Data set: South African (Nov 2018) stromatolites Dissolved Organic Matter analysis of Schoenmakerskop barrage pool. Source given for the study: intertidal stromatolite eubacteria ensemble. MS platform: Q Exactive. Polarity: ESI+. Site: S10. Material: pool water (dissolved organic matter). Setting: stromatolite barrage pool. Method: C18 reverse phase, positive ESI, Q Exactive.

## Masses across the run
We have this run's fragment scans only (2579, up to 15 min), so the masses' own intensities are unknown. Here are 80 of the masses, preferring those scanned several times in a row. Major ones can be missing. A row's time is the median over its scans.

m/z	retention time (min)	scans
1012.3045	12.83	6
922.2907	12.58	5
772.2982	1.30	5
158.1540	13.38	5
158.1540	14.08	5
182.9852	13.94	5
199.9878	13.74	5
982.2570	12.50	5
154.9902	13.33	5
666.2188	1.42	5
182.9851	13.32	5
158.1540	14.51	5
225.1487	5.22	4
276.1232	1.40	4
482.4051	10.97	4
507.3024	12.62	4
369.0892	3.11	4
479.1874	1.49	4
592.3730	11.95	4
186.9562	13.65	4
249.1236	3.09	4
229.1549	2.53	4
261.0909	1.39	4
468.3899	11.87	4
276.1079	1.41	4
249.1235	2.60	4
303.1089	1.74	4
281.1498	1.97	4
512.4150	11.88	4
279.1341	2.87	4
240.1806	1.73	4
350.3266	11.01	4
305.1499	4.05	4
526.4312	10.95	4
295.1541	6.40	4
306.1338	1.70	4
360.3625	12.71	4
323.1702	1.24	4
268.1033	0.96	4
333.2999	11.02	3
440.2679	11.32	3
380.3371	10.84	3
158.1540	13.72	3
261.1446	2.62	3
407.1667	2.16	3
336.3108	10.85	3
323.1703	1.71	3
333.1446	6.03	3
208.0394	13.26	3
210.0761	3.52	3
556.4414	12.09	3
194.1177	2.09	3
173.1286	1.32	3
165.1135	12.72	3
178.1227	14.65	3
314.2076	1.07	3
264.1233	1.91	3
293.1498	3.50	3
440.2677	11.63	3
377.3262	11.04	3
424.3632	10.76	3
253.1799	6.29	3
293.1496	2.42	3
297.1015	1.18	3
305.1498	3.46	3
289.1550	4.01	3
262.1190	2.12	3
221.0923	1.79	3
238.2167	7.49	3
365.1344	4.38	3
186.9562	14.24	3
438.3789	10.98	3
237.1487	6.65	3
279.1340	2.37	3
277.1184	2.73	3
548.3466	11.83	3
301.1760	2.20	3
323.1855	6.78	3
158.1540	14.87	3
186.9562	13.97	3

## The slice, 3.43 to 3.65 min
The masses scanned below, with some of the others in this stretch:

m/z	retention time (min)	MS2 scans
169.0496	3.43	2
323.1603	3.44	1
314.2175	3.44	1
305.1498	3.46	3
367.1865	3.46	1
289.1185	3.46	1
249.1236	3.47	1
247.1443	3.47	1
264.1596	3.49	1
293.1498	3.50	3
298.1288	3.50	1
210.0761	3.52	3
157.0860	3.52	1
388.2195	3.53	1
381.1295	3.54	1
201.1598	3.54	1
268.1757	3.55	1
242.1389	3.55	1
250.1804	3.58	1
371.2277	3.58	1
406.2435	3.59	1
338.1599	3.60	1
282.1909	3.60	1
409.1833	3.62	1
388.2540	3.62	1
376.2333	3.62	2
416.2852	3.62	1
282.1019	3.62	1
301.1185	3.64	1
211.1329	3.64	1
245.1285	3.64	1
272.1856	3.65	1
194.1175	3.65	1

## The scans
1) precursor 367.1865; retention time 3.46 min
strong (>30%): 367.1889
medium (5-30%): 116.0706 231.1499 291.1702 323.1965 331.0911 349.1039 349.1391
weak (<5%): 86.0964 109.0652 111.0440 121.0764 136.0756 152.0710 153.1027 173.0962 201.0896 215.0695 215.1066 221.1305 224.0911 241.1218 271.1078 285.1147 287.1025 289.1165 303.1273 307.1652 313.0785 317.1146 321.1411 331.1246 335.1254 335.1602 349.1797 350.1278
Precursor loses CH4O to 335.1602, CO2 to 323.1965, C2H4O2 to 307.1652. Low-mass fragments fit 153.1027 C8H13N2O+, 152.0710 C8H10NO2+, 136.0756 C8H10NO+, 121.0764 C7H9N2+, 116.0706 C5H10NO2+, 111.0440 C6H7O2+, 109.0652 C7H9O+, 86.0964 C5H12N+. Commonly read as 136.0756 (tyrosine immonium), 86.0964 (leucine or isoleucine immonium), though other structures fit. Formula: undetermined. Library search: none.

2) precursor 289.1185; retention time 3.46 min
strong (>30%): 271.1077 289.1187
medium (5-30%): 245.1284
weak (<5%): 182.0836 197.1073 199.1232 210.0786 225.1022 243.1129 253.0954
Composition C15H17N2O4+; not identified further.
Peaks:
  289.1187 = C15H17N2O4+ precursor
  271.1077 = C15H15N2O3+ (loss of H2O)
  245.1284 = C14H17N2O2+ (loss of CO2)
  243.1129 = C14H15N2O2+ (loss of CH2O2)
  197.1073 = C13H13N2+ (loss of C2H4O4)

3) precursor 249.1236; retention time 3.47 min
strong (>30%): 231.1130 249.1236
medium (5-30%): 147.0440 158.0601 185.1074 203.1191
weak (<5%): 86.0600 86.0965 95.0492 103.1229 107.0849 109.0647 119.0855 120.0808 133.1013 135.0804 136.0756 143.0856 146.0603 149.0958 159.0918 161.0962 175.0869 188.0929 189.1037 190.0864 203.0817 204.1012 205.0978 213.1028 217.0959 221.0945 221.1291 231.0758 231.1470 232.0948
Composition C13H17N2O3+; not identified further.
Peaks:
  249.1236 = C13H17N2O3+ precursor
  231.1130 = C13H15N2O2+ (loss of H2O)
  213.1028 = C13H13N2O+ (loss of 2 H2O)
  185.1074 = C12H13N2+ (loss of CH2O2 + H2O)
  175.0869 = C10H11N2O+ (loss of C3H6O2)
  158.0601 = C10H8NO+ (loss of C3H9NO2)
  147.0440 = C9H7O2+ (loss of C4H10N2O)

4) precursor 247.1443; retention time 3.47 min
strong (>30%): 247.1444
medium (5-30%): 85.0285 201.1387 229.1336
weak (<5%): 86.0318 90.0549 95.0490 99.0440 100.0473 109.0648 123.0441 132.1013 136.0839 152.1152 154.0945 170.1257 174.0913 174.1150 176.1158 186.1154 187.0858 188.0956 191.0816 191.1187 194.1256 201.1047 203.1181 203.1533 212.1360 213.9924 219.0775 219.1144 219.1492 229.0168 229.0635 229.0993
Composition C14H19N2O2+; not identified further.
Peaks:
  247.1444 = C14H19N2O2+ precursor
  229.1336 = C14H17N2O+ (loss of H2O)
  219.1492 = C13H19N2O+ (loss of CO)
  203.1181 = C12H15N2O+ (loss of C2H4O)
  201.1387 = C13H17N2+ (loss of CH2O2)
  187.0858 = C11H11N2O+ (loss of C3H8O)
  174.0913 = C11H12NO+ (loss of C3H7NO)
  109.0648 = C7H9O+ (loss of C7H10N2O)
  99.0440 = C5H7O2+ (loss of C9H12N2)
  95.0490 = C6H7O+ (loss of C8H12N2O)
  90.0549 = C3H8NO2+ (loss of C11H11N)
  85.0285 = C4H5O2+ (loss of C10H14N2)

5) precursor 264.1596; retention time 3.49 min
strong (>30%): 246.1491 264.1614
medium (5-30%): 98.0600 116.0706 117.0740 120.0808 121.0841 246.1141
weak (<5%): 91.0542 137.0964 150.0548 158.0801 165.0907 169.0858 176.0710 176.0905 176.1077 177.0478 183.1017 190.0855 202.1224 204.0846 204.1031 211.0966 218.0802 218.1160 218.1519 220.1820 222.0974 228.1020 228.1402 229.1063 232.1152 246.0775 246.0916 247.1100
Precursor loses H2O to 246.1491. Low-mass fragments fit 120.0808 C8H10N+, 116.0706 C5H10NO2+, 98.0600 C5H8NO+. Commonly read as 120.0808 (phenylalanine immonium), though other structures fit. Formula: undetermined. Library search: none.

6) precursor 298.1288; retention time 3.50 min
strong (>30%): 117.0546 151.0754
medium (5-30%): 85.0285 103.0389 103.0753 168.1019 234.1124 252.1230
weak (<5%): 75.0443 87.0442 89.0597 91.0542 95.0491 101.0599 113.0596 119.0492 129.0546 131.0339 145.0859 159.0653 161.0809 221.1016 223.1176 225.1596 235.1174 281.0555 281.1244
Tentatively COc1cc(CCNC(CCC(=O)O)C(=O)O)ccc1O or a related isomer (C14H19NO6, [M+H]+).
Peaks:
  252.1230 = C13H18NO4+ (loss of CH2O2)
  234.1124 = C13H16NO3+ (loss of CH2O2 + H2O)
  168.1019 = C9H14NO2+ (loss of C5H6O4)
  151.0754 = C9H11O2+ (loss of C5H9NO4)
  117.0546 = C5H9O3+ (loss of C9H11NO3)
  113.0596 = C6H9O2+ (loss of C8H11NO4)
  103.0753 = C5H11O2+ (loss of C9H9NO4)
  103.0389 = C4H7O3+ (loss of C10H13NO3)
  85.0285 = C4H5O2+

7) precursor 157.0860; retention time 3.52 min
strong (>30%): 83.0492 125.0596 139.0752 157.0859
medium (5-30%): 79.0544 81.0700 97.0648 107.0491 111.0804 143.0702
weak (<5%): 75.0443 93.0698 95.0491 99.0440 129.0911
Composition C8H13O3+; not identified further.
Peaks:
  157.0859 = C8H13O3+ precursor
  143.0702 = C7H11O3+ (loss of CH2)
  139.0752 = C8H11O2+ (loss of H2O)
  125.0596 = C7H9O2+ (loss of CH4O)
  111.0804 = C7H11O+ (loss of CH2O2)
  107.0491 = C7H7O+
  99.0440 = C5H7O2+ (loss of C3H6O)
  97.0648 = C6H9O+ (loss of C2H4O2)
  83.0492 = C5H7O+ (loss of C3H6O2)
  81.0700 = C6H9+ (loss of C2H4O3)
  79.0544 = C6H7+ (loss of C2H6O3)

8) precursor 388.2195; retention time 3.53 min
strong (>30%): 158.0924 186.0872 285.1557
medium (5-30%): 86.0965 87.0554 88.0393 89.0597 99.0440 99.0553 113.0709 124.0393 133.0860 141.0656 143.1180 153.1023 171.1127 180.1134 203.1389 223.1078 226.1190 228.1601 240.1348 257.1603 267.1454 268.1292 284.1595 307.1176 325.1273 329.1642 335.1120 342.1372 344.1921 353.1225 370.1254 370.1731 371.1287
Ion C16H30N5O6+, likely [M+H]+ of C16H29N5O6; structure open.
Peaks:
  344.1921 = C14H26N5O5+ (loss of C2H4O)
  285.1557 = C12H21N4O4+ (loss of C4H9NO2)
  284.1595 = C13H22N3O4+ (loss of C3H8N2O2)
  268.1292 = C12H18N3O4+ (loss of C4H12N2O2)
  267.1454 = C12H19N4O3+ (loss of C4H11NO3)
  257.1603 = C11H21N4O3+ (loss of C5H9NO3)
  240.1348 = C11H18N3O3+ (loss of C5H12N2O3)
  228.1601 = C12H22NO3+ (loss of C4H8N4O3)
  226.1190 = C10H16N3O3+ (loss of C6H14N2O3)
  223.1078 = C11H15N2O3+ (loss of C5H15N3O3)
  203.1389 = C9H19N2O3+ (loss of C7H11N3O3)
  186.0872 = C7H12N3O3+
  180.1134 = C9H14N3O+
  171.1127 = C8H15N2O2+
  158.0924 = C6H12N3O2+
  153.1023 = C8H13N2O+
  143.1180 = C7H15N2O+
  141.0656 = C6H9N2O2+
  133.0860 = C6H13O3+
  124.0393 = C6H6NO2+
  113.0709 = C5H9N2O+
  99.0553 = C4H7N2O+
  99.0440 = C5H7O2+
  89.0597 = C4H9O2+
  88.0393 = C3H6NO2+
  87.0554 = C3H7N2O+
  86.0965 = C5H12N+

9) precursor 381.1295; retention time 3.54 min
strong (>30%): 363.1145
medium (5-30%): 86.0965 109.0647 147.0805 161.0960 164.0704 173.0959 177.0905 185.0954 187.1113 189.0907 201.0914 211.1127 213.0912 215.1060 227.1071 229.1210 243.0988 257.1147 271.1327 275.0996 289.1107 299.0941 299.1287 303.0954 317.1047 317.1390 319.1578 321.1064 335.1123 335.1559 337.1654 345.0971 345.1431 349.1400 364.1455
Composition C17H21N2O8+; not identified further. A better scan would help confirm this.

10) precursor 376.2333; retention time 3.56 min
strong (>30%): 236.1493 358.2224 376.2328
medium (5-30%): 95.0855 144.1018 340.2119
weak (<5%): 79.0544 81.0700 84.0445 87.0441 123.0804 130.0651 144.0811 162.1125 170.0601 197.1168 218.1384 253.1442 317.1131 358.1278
Tentatively the lipid LDGTS 8:1;O (C18H33NO7, [M+H]+).
Peaks:
  376.2328 = C18H34NO7+ precursor
  358.2224 = C18H32NO6+ (loss of H2O)
  340.2119 = C18H30NO5+ (loss of 2 H2O)
  236.1493 = C10H22NO5+ (loss of C8H12O2)
  144.1018 = C7H14NO2+
  95.0855 = C7H11+

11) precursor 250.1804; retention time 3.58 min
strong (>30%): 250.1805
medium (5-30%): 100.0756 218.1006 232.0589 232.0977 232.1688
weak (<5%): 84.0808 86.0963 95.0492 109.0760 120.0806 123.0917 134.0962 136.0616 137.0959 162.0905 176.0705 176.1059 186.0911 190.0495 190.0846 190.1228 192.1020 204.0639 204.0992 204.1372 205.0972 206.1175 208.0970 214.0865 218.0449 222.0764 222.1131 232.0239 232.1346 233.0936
Tentative composition C15H24NO2+.

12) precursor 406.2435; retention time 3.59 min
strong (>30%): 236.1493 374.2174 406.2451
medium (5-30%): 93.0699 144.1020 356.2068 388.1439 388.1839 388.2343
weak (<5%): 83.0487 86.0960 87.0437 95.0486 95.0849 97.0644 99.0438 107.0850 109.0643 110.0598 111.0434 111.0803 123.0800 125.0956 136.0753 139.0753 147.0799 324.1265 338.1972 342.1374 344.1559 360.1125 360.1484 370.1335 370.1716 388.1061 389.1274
Ion C19H36NO8+, likely [M+H]+ of C19H35NO8; structure open. Class: Fatty Acyls.
Peaks:
  406.2451 = C19H36NO8+ precursor
  374.2174 = C18H32NO7+ (loss of CH4O)
  356.2068 = C18H30NO6+
  236.1493 = C10H22NO5+ (loss of C9H14O3)
  144.1020 = C7H14NO2+
  139.0753 = C8H11O2+
  93.0699 = C7H9+

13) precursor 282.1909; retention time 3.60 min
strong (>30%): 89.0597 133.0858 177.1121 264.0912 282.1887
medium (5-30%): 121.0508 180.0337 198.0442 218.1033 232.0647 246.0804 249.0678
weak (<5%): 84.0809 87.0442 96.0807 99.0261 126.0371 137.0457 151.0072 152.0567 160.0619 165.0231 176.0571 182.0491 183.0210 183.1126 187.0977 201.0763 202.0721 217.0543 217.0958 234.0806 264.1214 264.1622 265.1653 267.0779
Ion C12H28NO6+, likely [M+NH4]+ of C12H24O6; structure open.
Structure candidates for C12H24O6 [M+NH4]+, most likely first:
  18-Crown-6, C1COCCOCCOCCOCCOCCO1: 0.49
  none of these: 0.51
Peaks:
  282.1887 = C12H28NO6+ precursor
  177.1121 = C8H17O4+ (loss of C4H11NO2)
  133.0858 = C6H13O3+ (loss of C6H15NO3)
  89.0597 = C4H9O2+ (loss of C8H19NO4)

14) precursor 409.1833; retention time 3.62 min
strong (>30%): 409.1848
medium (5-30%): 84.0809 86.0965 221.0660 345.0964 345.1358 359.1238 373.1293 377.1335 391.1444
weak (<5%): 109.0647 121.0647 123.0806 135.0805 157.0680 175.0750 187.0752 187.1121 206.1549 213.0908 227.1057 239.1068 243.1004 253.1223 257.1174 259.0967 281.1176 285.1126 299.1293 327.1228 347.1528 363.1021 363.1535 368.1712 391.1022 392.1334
Low-mass fragments fit 135.0805 C9H11O+, 123.0806 C8H11O+, 121.0647 C8H9O+, 109.0647 C7H9O+, 86.0965 C5H12N+, 84.0809 C5H10N+. Commonly read as 86.0965 (leucine or isoleucine immonium), 84.0809 (lysine or pipecolate immonium), though other structures fit. Formula: undetermined. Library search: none.

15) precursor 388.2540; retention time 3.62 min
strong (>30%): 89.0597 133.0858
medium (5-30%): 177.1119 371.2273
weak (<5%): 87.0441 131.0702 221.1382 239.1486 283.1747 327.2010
Best structure, with high confidence: Octaethylene glycol, OCCOCCOCCOCCOCCOCCOCCOCCO (C16H34O9, [M+NH4]+).
Structure candidates for C16H34O9 [M+NH4]+, most likely first:
  Octaethylene glycol, OCCOCCOCCOCCOCCOCCOCCOCCO: 0.92
  none of these: 0.08
Peaks:
  371.2273 = C16H35O9+ (loss of NH3)
  177.1119 = C8H17O4+ from *CCOCCOCCOCCO
  133.0858 = C6H13O3+ from *CCOCCOCCO
  89.0597 = C4H9O2+ from *CCOCCO
  87.0441 = C4H7O2+

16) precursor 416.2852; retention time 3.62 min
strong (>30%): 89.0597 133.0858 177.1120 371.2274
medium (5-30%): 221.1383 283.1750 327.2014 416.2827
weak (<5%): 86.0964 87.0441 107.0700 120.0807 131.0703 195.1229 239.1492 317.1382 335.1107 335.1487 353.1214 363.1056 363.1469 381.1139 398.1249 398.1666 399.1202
Ion C18H42NO9+, likely [M+NH4]+ of C18H38O9; structure open. Class: Organooxygen compounds.
Structure candidates for C18H38O9 [M+NH4]+, most likely first:
  3,6,9,12,15,18,21,24-octaoxahexacosan-1-ol, CCOCCOCCOCCOCCOCCOCCOCCOCCO: 0.41
  none of these: 0.59
Peaks:
  416.2827 = C18H42NO9+ precursor
  371.2274 = C16H35O9+ (loss of C2H7N)
  327.2014 = C14H31O8+ (loss of C4H11NO)
  283.1750 = C12H27O7+ (loss of C6H15NO2)
  221.1383 = C10H21O5+
  177.1120 = C8H17O4+
  133.0858 = C6H13O3+
  89.0597 = C4H9O2+

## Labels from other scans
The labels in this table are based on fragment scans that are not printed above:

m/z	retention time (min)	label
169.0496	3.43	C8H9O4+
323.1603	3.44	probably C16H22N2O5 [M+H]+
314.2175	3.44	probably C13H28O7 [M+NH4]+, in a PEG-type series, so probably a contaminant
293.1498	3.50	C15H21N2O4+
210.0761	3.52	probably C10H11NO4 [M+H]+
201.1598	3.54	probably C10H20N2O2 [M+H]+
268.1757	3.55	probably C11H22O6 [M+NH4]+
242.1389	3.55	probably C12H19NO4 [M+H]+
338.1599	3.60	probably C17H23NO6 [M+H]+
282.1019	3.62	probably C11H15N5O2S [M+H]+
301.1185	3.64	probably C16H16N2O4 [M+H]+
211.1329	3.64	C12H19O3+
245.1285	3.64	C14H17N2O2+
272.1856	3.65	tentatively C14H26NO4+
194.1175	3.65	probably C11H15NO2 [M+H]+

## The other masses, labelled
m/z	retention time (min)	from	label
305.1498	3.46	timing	probably [M+H-H2O]+ of the molecule that gives 323.1603 (C16H22N2O5)
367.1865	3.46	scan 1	unknown
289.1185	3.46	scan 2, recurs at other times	C15H17N2O4+ (perhaps background, or a peak's tail)
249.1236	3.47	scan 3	C13H17N2O3+
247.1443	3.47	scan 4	C14H19N2O2+
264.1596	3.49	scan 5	unknown
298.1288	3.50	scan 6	tentatively COc1cc(CCNC(CCC(=O)O)C(=O)O)ccc1O or an isomer, C14H19NO6 [M+H]+
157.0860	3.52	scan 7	C8H13O3+
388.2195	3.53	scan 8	probably C16H29N5O6 [M+H]+
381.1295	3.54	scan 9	probably C17H21N2O8+
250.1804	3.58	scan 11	tentatively C15H24NO2+
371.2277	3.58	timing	probably [M+H]+ of the molecule that gives 388.2540 (Octaethylene glycol), usually a lab contaminant
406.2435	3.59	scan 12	probably C19H35NO8 [M+H]+
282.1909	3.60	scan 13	probably C12H24O6 [M+NH4]+
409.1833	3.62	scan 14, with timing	probably [M+K]+ of the molecule that gives 388.2540 (Octaethylene glycol), usually a lab contaminant
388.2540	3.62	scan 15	Octaethylene glycol, C16H34O9 [M+NH4]+, usually a lab contaminant
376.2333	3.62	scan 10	tentatively LDGTS 8:1;O, C18H33NO7 [M+H]+
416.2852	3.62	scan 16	probably C18H38O9 [M+NH4]+, in a PEG-type series, so probably a contaminant

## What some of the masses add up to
- At 3.44 min, 2 masses probably come from one molecule, C16H22N2O5: 323.1603 [M+H]+ and 305.1498 [M+H-H2O]+.
- At 3.62 min, 3 masses probably come from one molecule, Octaethylene glycol (C16H34O9), usually a lab contaminant: 388.2540 [M+NH4]+, 371.2277 [M+H]+ and 409.1833 [M+K]+.